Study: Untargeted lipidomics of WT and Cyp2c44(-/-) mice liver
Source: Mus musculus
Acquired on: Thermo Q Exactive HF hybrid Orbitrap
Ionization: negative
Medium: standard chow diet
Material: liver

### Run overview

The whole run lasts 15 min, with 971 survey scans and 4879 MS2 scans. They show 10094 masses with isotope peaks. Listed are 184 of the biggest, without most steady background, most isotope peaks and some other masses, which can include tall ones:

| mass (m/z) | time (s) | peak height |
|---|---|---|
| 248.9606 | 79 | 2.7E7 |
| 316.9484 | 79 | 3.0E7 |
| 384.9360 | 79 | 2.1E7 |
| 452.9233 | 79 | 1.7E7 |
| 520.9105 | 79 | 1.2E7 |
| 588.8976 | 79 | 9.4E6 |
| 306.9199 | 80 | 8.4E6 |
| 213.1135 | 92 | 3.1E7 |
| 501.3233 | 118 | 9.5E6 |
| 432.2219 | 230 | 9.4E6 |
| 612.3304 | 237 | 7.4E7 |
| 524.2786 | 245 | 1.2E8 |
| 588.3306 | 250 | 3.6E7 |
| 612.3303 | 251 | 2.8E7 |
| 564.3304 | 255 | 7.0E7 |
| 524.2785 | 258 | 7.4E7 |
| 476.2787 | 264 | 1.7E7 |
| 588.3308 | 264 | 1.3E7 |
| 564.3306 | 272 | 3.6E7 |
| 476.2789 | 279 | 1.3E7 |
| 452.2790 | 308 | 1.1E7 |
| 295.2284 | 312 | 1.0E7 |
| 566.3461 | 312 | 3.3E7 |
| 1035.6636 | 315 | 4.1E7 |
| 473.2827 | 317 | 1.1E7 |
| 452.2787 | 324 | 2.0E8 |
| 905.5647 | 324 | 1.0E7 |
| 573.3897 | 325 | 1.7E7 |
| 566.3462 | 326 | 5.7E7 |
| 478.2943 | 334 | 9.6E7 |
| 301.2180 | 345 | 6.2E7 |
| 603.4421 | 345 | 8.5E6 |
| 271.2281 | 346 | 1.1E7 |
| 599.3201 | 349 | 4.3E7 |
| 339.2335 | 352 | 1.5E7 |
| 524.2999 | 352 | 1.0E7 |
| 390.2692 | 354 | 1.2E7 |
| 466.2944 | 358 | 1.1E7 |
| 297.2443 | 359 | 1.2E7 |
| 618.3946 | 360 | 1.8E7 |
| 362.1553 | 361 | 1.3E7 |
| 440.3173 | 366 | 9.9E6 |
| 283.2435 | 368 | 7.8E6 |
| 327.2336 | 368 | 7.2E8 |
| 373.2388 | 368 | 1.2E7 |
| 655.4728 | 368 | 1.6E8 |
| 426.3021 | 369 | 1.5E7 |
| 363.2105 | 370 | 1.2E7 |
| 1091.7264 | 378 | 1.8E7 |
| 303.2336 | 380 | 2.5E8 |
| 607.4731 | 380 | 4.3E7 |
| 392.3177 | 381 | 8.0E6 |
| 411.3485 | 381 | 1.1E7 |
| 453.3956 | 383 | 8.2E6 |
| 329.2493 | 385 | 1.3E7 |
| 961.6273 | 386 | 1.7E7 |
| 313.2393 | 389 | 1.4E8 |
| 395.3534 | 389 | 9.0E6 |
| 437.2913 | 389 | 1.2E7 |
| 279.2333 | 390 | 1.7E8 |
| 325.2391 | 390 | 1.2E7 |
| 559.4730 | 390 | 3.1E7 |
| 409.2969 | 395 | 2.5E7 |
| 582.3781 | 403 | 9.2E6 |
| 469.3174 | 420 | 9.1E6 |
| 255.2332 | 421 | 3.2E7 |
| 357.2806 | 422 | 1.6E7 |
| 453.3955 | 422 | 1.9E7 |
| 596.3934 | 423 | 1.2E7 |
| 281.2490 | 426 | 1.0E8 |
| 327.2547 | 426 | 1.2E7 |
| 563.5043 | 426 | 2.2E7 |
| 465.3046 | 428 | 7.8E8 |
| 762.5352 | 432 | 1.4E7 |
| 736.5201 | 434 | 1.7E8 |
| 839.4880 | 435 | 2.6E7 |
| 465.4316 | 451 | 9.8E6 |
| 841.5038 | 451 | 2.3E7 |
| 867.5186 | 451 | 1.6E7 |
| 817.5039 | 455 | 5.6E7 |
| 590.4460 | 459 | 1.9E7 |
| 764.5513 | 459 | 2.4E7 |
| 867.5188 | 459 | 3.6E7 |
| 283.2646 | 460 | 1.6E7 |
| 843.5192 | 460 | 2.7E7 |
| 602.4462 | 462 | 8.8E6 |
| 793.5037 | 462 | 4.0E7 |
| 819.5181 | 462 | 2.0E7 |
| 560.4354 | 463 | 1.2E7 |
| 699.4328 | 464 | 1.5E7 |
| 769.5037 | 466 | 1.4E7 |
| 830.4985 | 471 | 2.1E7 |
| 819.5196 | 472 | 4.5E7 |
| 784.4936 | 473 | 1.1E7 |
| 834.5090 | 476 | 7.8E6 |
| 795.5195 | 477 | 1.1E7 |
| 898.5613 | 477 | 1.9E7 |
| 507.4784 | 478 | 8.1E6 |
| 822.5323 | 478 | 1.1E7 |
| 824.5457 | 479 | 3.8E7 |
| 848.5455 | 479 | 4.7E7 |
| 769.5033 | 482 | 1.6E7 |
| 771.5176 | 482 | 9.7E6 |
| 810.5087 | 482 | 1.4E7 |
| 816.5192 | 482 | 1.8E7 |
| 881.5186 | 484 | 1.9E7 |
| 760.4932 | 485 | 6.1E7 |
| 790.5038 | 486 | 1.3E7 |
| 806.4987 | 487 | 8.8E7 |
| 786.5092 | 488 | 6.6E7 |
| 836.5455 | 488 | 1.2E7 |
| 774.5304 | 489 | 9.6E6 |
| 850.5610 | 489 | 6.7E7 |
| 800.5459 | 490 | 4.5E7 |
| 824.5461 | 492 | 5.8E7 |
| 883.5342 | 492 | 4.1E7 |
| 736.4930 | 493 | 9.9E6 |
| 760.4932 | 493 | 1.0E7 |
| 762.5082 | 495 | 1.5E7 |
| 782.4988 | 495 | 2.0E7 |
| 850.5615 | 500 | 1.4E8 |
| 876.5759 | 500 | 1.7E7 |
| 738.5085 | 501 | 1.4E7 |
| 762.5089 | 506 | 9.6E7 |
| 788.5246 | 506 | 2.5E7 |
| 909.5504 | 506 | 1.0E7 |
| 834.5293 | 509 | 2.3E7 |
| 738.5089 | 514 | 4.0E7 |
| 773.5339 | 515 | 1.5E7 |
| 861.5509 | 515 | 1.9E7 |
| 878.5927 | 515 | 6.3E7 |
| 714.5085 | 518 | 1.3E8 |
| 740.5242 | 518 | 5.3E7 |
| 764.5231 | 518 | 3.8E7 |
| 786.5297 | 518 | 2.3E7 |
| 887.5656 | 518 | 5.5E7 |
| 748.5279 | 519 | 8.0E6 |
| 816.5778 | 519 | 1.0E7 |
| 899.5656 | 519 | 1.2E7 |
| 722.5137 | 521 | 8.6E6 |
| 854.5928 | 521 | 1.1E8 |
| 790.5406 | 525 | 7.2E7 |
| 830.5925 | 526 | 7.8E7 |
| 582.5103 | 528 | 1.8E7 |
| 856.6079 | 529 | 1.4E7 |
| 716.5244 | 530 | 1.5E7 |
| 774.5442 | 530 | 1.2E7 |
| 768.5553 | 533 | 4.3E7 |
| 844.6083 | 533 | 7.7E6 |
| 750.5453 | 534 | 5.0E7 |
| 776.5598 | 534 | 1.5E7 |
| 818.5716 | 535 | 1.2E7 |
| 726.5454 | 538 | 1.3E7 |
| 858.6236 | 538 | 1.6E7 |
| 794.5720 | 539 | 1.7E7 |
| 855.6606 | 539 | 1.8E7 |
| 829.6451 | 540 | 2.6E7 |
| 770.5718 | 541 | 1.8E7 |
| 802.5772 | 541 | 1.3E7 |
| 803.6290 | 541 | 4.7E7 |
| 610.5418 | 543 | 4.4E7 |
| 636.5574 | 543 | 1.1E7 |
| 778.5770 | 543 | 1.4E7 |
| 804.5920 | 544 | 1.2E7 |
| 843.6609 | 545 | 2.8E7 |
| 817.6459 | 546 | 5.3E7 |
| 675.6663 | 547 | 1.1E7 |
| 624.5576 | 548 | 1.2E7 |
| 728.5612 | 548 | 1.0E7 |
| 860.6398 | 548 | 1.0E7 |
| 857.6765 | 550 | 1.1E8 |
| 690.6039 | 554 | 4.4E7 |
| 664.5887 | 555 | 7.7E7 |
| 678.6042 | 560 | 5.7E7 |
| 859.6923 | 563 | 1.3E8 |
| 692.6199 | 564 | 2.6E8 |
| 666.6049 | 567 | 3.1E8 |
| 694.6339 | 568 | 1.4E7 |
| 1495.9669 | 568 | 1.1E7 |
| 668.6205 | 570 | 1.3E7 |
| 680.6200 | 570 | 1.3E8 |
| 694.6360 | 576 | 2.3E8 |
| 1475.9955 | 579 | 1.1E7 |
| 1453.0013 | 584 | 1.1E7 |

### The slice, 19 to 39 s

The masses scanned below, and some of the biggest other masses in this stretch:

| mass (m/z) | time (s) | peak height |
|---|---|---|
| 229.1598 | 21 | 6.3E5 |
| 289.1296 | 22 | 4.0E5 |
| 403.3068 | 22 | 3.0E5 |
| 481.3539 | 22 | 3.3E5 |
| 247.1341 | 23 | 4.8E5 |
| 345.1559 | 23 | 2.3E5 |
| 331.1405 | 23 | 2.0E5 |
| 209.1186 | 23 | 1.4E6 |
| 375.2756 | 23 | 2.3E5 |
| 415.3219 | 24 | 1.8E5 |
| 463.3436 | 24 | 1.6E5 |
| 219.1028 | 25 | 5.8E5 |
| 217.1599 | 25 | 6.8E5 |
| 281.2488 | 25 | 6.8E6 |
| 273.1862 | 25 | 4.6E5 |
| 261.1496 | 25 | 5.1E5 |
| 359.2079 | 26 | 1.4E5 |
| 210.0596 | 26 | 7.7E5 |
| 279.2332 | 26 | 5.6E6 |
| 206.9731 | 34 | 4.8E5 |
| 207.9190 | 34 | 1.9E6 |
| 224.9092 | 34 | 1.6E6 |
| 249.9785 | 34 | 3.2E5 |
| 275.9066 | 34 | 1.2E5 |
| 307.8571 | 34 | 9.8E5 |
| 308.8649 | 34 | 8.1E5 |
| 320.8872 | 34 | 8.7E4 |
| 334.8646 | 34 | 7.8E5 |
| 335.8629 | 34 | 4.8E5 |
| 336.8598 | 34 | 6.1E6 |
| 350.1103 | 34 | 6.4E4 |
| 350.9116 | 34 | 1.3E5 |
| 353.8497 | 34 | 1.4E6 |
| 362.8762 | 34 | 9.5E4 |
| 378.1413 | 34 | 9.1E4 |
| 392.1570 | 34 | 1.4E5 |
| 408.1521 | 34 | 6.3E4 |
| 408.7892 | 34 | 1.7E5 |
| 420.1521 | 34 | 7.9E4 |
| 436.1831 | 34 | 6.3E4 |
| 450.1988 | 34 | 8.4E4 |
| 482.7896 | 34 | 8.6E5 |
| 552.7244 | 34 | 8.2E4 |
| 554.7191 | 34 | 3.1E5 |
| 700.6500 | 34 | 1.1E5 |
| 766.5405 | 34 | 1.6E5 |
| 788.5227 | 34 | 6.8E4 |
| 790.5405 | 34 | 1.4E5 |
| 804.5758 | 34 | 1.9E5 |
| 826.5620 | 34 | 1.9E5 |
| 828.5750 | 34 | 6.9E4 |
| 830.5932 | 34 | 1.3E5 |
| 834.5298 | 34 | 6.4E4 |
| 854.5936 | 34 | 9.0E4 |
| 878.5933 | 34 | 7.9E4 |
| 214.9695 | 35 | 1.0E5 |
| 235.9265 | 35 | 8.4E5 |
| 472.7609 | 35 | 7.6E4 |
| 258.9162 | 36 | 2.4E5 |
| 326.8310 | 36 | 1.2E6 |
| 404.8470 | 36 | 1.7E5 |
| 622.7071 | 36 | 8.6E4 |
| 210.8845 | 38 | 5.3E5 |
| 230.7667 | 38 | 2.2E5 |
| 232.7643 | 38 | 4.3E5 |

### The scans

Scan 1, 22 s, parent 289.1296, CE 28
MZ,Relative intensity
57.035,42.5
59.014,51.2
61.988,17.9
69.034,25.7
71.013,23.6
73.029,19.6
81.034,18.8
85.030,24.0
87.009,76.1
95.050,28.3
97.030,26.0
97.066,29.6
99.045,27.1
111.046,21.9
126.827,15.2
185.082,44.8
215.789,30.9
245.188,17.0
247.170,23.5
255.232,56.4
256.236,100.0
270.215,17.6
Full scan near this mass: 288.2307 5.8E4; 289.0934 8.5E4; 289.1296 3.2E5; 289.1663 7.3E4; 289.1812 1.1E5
Tentative composition C13H21O7-. Estimated probability 0.51. The spectrum may be mixed.
Peak assignments:
- m/z 57.035 C3H5O-
- m/z 59.014 C2H3O2-
- m/z 81.034 C5H5O-
- m/z 85.030 C4H5O2-
- m/z 87.009 C3H3O3-
- m/z 95.050 C6H7O-
- m/z 97.030 C5H5O2-
- m/z 97.066 C6H9O-
- m/z 99.045 C5H7O2-
- m/z 111.046 C6H7O2-
- m/z 185.082 C9H13O4-

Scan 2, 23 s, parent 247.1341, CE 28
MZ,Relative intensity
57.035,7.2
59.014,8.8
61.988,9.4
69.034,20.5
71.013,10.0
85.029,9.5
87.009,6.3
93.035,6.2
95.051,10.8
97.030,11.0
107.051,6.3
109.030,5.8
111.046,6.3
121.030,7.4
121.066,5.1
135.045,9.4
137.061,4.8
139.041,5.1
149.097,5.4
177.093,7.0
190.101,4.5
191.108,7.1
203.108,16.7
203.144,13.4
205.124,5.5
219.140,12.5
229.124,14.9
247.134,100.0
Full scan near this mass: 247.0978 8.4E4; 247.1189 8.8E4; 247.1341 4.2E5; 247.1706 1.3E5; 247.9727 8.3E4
Composition C15H19O3-; not identified further. Estimated probability 0.98.
Peak assignments:
- m/z 57.035 C3H5O-
- m/z 59.014 C2H3O2-
- m/z 71.013 C3H3O2-
- m/z 85.029 C4H5O2-
- m/z 87.009 C3H3O3-
- m/z 93.035 C6H5O-
- m/z 95.051 C6H7O-
- m/z 97.030 C5H5O2-
- m/z 107.051 C7H7O-
- m/z 109.030 C6H5O2-
- m/z 111.046 C6H7O2-
- m/z 121.030 C7H5O2-
- m/z 121.066 C8H9O-
- m/z 135.045 C8H7O2-
- m/z 137.061 C8H9O2-
- m/z 139.041 C7H7O3-
- m/z 149.097 C10H13O- (loss of C5H6O2)
- m/z 177.093 C11H13O2- (loss of C4H6O)
- m/z 190.101 C12H14O2-•
- m/z 191.108 C12H15O2- (loss of C3H4O)
- m/z 203.108 C13H15O2- (loss of C2H4O)
- m/z 203.144 C14H19O- (loss of CO2)
- m/z 205.124 C13H17O2- (loss of C2H2O)
- m/z 219.140 C14H19O2- (loss of CO)
- m/z 229.124 C15H17O2- (loss of H2O)
- m/z 247.134 precursor

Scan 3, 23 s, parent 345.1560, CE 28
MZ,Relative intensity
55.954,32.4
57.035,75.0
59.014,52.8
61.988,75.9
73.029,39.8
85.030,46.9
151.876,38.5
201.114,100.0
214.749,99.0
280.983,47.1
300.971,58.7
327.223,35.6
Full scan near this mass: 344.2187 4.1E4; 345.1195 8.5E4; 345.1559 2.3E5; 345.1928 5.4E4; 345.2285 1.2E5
Tentative composition C16H25O8-. The spectrum may be mixed.

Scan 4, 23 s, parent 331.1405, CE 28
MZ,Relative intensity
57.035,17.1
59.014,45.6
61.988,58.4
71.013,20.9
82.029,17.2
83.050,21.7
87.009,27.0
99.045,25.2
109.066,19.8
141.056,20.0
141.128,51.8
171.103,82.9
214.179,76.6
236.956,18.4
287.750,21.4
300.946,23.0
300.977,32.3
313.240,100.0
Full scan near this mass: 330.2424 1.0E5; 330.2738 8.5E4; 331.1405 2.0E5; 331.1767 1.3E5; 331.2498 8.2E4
Tentative composition C15H23O8-. The spectrum may be mixed.

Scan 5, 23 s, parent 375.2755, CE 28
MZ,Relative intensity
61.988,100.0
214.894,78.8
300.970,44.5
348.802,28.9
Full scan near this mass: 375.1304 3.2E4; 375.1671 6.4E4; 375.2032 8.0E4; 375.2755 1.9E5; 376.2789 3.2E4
Tentative composition C20H39O6-. Some main peaks are unassigned, so the spectrum may be mixed. The spectrum may be mixed.

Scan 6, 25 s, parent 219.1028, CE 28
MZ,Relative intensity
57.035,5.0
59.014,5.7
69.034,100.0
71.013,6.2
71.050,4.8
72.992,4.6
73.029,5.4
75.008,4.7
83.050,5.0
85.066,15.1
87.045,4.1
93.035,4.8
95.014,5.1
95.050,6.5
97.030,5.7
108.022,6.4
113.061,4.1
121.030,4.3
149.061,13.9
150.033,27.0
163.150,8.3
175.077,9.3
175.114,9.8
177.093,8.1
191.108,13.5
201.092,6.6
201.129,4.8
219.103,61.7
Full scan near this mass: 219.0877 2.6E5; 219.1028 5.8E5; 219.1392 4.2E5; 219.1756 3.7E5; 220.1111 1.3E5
C13H15O3-; most likely C13H16O3 as [M-H]-. No structure assigned. Estimated probability 0.87. The spectrum may be mixed.
Peak assignments:
- m/z 57.035 C3H5O-
- m/z 59.014 C2H3O2-
- m/z 69.034 C4H5O-
- m/z 71.013 C3H3O2-
- m/z 71.050 C4H7O-
- m/z 72.992 C2HO3-
- m/z 73.029 C3H5O2-
- m/z 75.008 C2H3O3-
- m/z 83.050 C5H7O-
- m/z 85.066 C5H9O-
- m/z 87.045 C4H7O2-
- m/z 93.035 C6H5O-
- m/z 95.014 C5H3O2-
- m/z 95.050 C6H7O-
- m/z 97.030 C5H5O2-
- m/z 113.061 C6H9O2-
- m/z 121.030 C7H5O2- (loss of C6H10O)
- m/z 149.061 C9H9O2- (loss of C4H6O)
- m/z 150.033 C8H6O3-•
- m/z 175.077 C11H11O2- (loss of C2H4O)
- m/z 175.114 C12H15O- (loss of CO2)
- m/z 177.093 C11H13O2- (loss of C2H2O)
- m/z 191.108 C12H15O2- (loss of CO)
- m/z 201.092 C13H13O2- (loss of H2O)
- m/z 219.103 precursor
Ranked candidates for C13H16O3 [M-H]-:
- 0.10 C1=CCC2(CC1)COC(c1ccco1)OC2
- 0.90 something else

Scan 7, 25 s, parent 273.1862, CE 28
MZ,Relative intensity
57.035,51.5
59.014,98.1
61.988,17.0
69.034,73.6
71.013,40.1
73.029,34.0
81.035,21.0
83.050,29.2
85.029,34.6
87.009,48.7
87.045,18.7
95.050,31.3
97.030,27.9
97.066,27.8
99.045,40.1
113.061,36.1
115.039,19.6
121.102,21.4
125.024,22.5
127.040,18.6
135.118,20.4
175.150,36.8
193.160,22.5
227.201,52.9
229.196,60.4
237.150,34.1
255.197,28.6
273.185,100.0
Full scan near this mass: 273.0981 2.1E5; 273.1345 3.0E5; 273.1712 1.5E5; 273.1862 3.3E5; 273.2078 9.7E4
Tentative composition C18H25O2-. Estimated probability 0.81. The spectrum may be mixed.
Peak assignments:
- m/z 57.035 C3H5O-
- m/z 59.014 C2H3O2-
- m/z 69.034 C4H5O-
- m/z 71.013 C3H3O2-
- m/z 73.029 C3H5O2-
- m/z 81.035 C5H5O-
- m/z 83.050 C5H7O-
- m/z 85.029 C4H5O2-
- m/z 87.045 C4H7O2-
- m/z 95.050 C6H7O-
- m/z 97.030 C5H5O2-
- m/z 97.066 C6H9O-
- m/z 99.045 C5H7O2-
- m/z 113.061 C6H9O2-
- m/z 121.102 C9H13-
- m/z 135.118 C10H15-
- m/z 175.150 C13H19- (loss of C5H6O2)
- m/z 193.160 C13H21O- (loss of C5H4O)
- m/z 229.196 C17H25- (loss of CO2)
- m/z 273.185 precursor

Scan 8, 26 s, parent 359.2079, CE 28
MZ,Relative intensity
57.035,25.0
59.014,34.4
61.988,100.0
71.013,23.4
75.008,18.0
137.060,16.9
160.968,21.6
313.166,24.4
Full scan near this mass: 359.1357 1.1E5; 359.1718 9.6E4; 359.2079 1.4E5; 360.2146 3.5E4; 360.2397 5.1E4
Low-mass fragments fit 75.008 C2H3O3-, 59.014 C2H3O2-, 57.035 C3H5O-. Ranked ion formulas (unconfirmed): C19H27N4O3- 0.10. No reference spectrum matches. The spectrum may be mixed.

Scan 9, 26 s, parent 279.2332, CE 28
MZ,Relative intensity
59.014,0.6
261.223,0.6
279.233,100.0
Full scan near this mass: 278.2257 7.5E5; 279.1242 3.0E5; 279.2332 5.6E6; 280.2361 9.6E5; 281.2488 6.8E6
Probably FA 18:2, C18H32O2, as [M-H]-. Estimated probability 0.81.
Peak assignments:
- m/z 59.014 C2H3O2-
- m/z 261.223 C18H29O- (loss of H2O)
- m/z 279.233 precursor

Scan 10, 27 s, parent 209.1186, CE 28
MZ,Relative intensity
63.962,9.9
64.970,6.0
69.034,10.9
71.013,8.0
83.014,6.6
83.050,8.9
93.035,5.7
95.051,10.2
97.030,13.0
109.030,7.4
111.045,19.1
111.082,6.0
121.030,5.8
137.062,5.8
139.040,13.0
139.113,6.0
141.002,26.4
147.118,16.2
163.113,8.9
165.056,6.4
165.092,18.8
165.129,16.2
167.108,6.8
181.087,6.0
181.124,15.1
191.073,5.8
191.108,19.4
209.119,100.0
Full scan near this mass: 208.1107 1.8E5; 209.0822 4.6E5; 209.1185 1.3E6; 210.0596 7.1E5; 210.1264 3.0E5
Composition C12H17O3-; not identified further. Estimated probability 0.99.
Peak assignments:
- m/z 69.034 C4H5O-
- m/z 71.013 C3H3O2-
- m/z 83.014 C4H3O2-
- m/z 83.050 C5H7O-
- m/z 93.035 C6H5O-
- m/z 95.051 C6H7O-
- m/z 97.030 C5H5O2-
- m/z 109.030 C6H5O2-
- m/z 111.045 C6H7O2- (loss of C6H10O)
- m/z 111.082 C7H11O- (loss of C5H6O2)
- m/z 121.030 C7H5O2- (loss of C5H12O)
- m/z 137.062 C8H9O2- (loss of C4H8O)
- m/z 139.040 C7H7O3- (loss of C5H10)
- m/z 139.113 C9H15O- (loss of C3H2O2)
- m/z 147.118 C11H15- (loss of CH2O3)
- m/z 163.113 C11H15O- (loss of CH2O2)
- m/z 165.056 C9H9O3- (loss of C3H8)
- m/z 165.092 C10H13O2- (loss of C2H4O)
- m/z 165.129 C11H17O- (loss of CO2)
- m/z 167.108 C10H15O2- (loss of C2H2O)
- m/z 181.087 C10H13O3- (loss of C2H4)
- m/z 181.124 C11H17O2- (loss of CO)
- m/z 191.108 C12H15O2- (loss of H2O)
- m/z 209.119 precursor

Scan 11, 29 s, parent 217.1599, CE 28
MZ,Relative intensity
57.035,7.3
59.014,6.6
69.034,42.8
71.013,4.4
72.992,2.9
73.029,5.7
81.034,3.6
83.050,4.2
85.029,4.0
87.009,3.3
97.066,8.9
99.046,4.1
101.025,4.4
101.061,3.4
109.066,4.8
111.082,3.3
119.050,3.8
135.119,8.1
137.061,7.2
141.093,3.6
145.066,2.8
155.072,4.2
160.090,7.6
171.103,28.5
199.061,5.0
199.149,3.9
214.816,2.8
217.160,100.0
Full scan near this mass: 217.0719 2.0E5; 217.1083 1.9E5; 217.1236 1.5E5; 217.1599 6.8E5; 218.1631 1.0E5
Tentative composition C15H21O-. Estimated probability 0.81. The spectrum may be mixed.
Peak assignments:
- m/z 57.035 C3H5O-
- m/z 69.034 C4H5O-
- m/z 81.034 C5H5O-
- m/z 83.050 C5H7O-
- m/z 97.066 C6H9O-
- m/z 109.066 C7H9O-
- m/z 111.082 C7H11O-
- m/z 119.050 C8H7O- (loss of C7H14)
- m/z 135.119 C10H15- (loss of C5H6O)
- m/z 145.066 C10H9O- (loss of C5H12)
- m/z 160.090 C11H12O-•
- m/z 199.149 C15H19- (loss of H2O)
- m/z 217.160 precursor

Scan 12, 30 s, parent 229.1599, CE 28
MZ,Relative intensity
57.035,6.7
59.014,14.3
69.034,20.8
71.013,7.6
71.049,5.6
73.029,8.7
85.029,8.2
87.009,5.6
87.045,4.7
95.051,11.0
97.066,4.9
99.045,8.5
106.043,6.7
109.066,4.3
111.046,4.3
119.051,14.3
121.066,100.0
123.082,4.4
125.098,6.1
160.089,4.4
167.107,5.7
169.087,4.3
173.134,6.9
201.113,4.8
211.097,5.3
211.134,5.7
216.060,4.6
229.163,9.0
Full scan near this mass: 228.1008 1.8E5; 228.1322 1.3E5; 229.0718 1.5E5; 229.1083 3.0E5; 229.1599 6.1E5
Tentative composition C16H21O-. Estimated probability 0.51. The spectrum may be mixed.
Peak assignments:
- m/z 57.035 C3H5O-
- m/z 69.034 C4H5O-
- m/z 71.049 C4H7O-
- m/z 95.051 C6H7O-
- m/z 97.066 C6H9O-
- m/z 109.066 C7H9O-
- m/z 119.051 C8H7O-
- m/z 121.066 C8H9O-
- m/z 123.082 C8H11O-
- m/z 125.098 C8H13O-
- m/z 173.134 C13H17- (loss of C3H4O)

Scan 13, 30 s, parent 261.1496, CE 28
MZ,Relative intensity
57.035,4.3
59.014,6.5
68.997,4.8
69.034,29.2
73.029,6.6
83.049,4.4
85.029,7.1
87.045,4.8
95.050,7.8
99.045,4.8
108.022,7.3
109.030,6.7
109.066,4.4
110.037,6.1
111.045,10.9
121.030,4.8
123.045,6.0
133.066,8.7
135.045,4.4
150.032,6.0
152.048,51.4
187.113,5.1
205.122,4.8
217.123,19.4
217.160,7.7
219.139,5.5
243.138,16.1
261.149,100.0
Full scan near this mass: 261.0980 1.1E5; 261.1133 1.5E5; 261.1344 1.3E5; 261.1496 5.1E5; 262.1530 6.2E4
Tentative composition C16H21O3-. This scan alone may not settle the call. Estimated probability 0.77.
Peak assignments:
- m/z 57.035 C3H5O-
- m/z 59.014 C2H3O2-
- m/z 68.997 C3HO2-
- m/z 69.034 C4H5O-
- m/z 73.029 C3H5O2-
- m/z 83.049 C5H7O-
- m/z 85.029 C4H5O2-
- m/z 87.045 C4H7O2-
- m/z 95.050 C6H7O-
- m/z 99.045 C5H7O2-
- m/z 108.022 C6H4O2-•
- m/z 109.030 C6H5O2-
- m/z 109.066 C7H9O-
- m/z 110.037 C6H6O2-•
- m/z 111.045 C6H7O2-
- m/z 121.030 C7H5O2-
- m/z 123.045 C7H7O2-
- m/z 133.066 C9H9O-
- m/z 135.045 C8H7O2-
- m/z 150.032 C8H6O3-•
- m/z 152.048 C8H8O3-•
- m/z 187.113 C13H15O- (loss of C3H6O2)
- m/z 217.123 C14H17O2- (loss of C2H4O)
- m/z 217.160 C15H21O- (loss of CO2)
- m/z 219.139 C14H19O2- (loss of C2H2O)
- m/z 243.138 C16H19O2- (loss of H2O)
- m/z 261.149 precursor

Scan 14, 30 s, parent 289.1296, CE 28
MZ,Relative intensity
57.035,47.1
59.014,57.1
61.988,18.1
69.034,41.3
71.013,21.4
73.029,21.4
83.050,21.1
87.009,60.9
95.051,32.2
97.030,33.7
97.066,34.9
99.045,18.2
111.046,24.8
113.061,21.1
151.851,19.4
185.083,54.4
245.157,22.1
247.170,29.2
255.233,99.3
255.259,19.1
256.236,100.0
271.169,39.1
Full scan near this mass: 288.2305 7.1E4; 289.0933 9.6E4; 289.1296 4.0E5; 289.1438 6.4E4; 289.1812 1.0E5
Tentative composition C13H21O7-. Estimated probability 0.51.
Peak assignments:
- m/z 57.035 C3H5O-
- m/z 59.014 C2H3O2-
- m/z 69.034 C4H5O-
- m/z 71.013 C3H3O2-
- m/z 73.029 C3H5O2-
- m/z 83.050 C5H7O-
- m/z 87.009 C3H3O3-
- m/z 95.051 C6H7O-
- m/z 97.030 C5H5O2-
- m/z 97.066 C6H9O-
- m/z 99.045 C5H7O2-
- m/z 111.046 C6H7O2-
- m/z 113.061 C6H9O2-

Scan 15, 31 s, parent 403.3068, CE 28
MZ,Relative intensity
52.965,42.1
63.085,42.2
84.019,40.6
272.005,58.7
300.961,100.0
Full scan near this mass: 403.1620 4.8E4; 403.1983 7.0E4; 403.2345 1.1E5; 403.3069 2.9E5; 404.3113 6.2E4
Tentative composition C22H43O6-. Some main peaks are unassigned, so the spectrum may be mixed.

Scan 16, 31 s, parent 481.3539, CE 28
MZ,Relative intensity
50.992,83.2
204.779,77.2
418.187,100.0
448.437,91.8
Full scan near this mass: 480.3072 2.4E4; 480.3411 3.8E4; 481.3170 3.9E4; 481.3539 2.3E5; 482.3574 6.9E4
Tentative composition C28H49O6-. Another ion of the same compound would help confirm this. Some main peaks are unassigned, so the spectrum may be mixed.

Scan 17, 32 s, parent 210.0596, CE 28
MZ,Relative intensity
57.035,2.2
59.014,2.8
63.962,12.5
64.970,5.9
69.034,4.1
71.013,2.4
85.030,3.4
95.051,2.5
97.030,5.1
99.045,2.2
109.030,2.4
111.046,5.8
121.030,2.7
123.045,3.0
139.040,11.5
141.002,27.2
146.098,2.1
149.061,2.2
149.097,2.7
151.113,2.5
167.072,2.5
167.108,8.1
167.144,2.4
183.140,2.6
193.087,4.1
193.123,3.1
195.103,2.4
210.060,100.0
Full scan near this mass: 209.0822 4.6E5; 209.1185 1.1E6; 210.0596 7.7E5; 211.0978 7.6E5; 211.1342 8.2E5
Low-mass fragments fit 146.098 C10H12N-, 123.045 C7H7O2-, 111.046 C6H7O2-, 109.030 C6H5O2-, 99.045 C5H7O2-, 97.030 C5H5O2-, 95.051 C6H7O-, 85.030 C4H5O2-, 59.014 C2H3O2-, 57.035 C3H5O-. Formula: undetermined. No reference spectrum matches.

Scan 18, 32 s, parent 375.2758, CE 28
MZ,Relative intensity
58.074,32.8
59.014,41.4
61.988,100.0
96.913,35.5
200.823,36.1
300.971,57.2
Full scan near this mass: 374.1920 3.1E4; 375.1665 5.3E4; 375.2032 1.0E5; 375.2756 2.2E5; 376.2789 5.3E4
Tentative composition C20H39O6-. This scan alone may not settle the call. Some main peaks are unassigned, so the spectrum may be mixed. The spectrum may be mixed.

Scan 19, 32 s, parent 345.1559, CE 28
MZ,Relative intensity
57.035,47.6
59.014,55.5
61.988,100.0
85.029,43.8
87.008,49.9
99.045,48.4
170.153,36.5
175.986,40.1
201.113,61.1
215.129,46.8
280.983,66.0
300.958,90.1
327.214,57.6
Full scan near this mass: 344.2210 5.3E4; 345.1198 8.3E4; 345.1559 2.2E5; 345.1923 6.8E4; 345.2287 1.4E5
Tentative composition C16H25O8-. This scan alone may not settle the call. The spectrum may be mixed.

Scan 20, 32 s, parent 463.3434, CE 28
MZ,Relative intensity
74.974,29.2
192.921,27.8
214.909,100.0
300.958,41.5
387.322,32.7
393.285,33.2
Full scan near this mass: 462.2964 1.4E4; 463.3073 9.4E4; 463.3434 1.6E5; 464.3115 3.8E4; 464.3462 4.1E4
Tentative composition C28H47O5-. Some main peaks are unassigned, so the spectrum may be mixed.

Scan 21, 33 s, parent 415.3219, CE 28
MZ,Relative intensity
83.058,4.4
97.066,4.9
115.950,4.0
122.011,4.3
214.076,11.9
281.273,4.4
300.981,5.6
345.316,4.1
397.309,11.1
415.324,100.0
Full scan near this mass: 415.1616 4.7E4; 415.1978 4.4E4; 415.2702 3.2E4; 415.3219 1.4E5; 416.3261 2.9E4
Tentative composition C27H43O3-. The spectrum may be mixed.

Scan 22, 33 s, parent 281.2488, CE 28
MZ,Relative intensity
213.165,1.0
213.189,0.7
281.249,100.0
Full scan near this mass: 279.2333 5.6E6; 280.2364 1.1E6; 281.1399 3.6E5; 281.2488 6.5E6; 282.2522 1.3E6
Composition C18H33O2-; not identified further. This scan alone may not settle the call.

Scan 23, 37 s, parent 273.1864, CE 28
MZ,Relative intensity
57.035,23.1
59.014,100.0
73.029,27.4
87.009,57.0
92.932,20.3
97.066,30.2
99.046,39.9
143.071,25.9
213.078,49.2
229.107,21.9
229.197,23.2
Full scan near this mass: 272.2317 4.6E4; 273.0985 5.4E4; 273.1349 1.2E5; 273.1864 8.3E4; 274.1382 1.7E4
C18H25O2-; most likely C18H26O2 as [M-H]-. No structure assigned. This scan alone may not settle the call. Estimated probability 0.83. The spectrum may be mixed.
Peak assignments:
- m/z 57.035 C3H5O-
- m/z 59.014 C2H3O2-
- m/z 73.029 C3H5O2-
- m/z 97.066 C6H9O-
- m/z 99.046 C5H7O2-
- m/z 229.197 C17H25- (loss of CO2)

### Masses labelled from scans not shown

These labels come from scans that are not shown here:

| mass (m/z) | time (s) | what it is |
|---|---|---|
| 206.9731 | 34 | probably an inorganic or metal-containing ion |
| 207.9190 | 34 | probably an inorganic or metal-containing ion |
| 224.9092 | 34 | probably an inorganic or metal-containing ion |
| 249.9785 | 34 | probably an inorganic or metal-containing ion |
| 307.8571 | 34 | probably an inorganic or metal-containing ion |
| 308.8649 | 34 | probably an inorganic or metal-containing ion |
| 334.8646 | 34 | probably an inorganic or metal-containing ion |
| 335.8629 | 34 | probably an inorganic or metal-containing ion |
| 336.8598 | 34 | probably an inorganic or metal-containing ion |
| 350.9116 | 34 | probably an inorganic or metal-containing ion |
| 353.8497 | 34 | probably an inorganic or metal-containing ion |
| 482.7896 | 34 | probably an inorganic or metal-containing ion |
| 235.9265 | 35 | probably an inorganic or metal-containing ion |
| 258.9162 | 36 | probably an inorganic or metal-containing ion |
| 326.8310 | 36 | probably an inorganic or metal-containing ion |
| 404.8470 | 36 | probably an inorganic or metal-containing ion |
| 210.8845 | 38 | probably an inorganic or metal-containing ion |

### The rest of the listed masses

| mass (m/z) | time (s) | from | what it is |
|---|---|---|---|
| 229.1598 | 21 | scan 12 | tentatively C16H21O- (the spectrum may be mixed) |
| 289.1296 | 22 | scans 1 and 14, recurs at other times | tentatively C13H21O7- (the spectrum may be mixed) (perhaps background, or a peak's tail) |
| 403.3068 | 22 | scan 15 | tentatively C22H43O6- (the spectrum may be mixed) |
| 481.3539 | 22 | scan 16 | tentatively C28H49O6- (the spectrum may be mixed) |
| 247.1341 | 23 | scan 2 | C15H19O3- |
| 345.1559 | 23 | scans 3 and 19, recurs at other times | tentatively C16H25O8- (the spectrum may be mixed) (perhaps background, or a peak's tail) |
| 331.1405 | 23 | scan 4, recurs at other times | tentatively C15H23O8- (the spectrum may be mixed) (perhaps background, or a peak's tail) |
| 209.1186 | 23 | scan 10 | C12H17O3- |
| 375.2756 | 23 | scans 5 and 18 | tentatively C20H39O6- (the spectrum may be mixed) |
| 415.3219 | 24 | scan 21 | tentatively C27H43O3- (the spectrum may be mixed) |
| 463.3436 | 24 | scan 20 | tentatively C28H47O5- (the spectrum may be mixed) |
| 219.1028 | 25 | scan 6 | probably C13H16O3 [M-H]- (the spectrum may be mixed) |
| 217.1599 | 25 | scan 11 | tentatively C15H21O- (the spectrum may be mixed) |
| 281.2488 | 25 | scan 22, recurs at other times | probably C18H33O2- (perhaps background, or a peak's tail) |
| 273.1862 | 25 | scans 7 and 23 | probably C18H26O2 [M-H]- (the spectrum may be mixed) |
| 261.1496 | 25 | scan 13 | tentatively C16H21O3- |
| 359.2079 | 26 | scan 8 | unassigned |
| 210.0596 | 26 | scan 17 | unassigned |
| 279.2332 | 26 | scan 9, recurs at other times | likely FA 18:2, C18H32O2 [M-H]- (perhaps background, or a peak's tail) |
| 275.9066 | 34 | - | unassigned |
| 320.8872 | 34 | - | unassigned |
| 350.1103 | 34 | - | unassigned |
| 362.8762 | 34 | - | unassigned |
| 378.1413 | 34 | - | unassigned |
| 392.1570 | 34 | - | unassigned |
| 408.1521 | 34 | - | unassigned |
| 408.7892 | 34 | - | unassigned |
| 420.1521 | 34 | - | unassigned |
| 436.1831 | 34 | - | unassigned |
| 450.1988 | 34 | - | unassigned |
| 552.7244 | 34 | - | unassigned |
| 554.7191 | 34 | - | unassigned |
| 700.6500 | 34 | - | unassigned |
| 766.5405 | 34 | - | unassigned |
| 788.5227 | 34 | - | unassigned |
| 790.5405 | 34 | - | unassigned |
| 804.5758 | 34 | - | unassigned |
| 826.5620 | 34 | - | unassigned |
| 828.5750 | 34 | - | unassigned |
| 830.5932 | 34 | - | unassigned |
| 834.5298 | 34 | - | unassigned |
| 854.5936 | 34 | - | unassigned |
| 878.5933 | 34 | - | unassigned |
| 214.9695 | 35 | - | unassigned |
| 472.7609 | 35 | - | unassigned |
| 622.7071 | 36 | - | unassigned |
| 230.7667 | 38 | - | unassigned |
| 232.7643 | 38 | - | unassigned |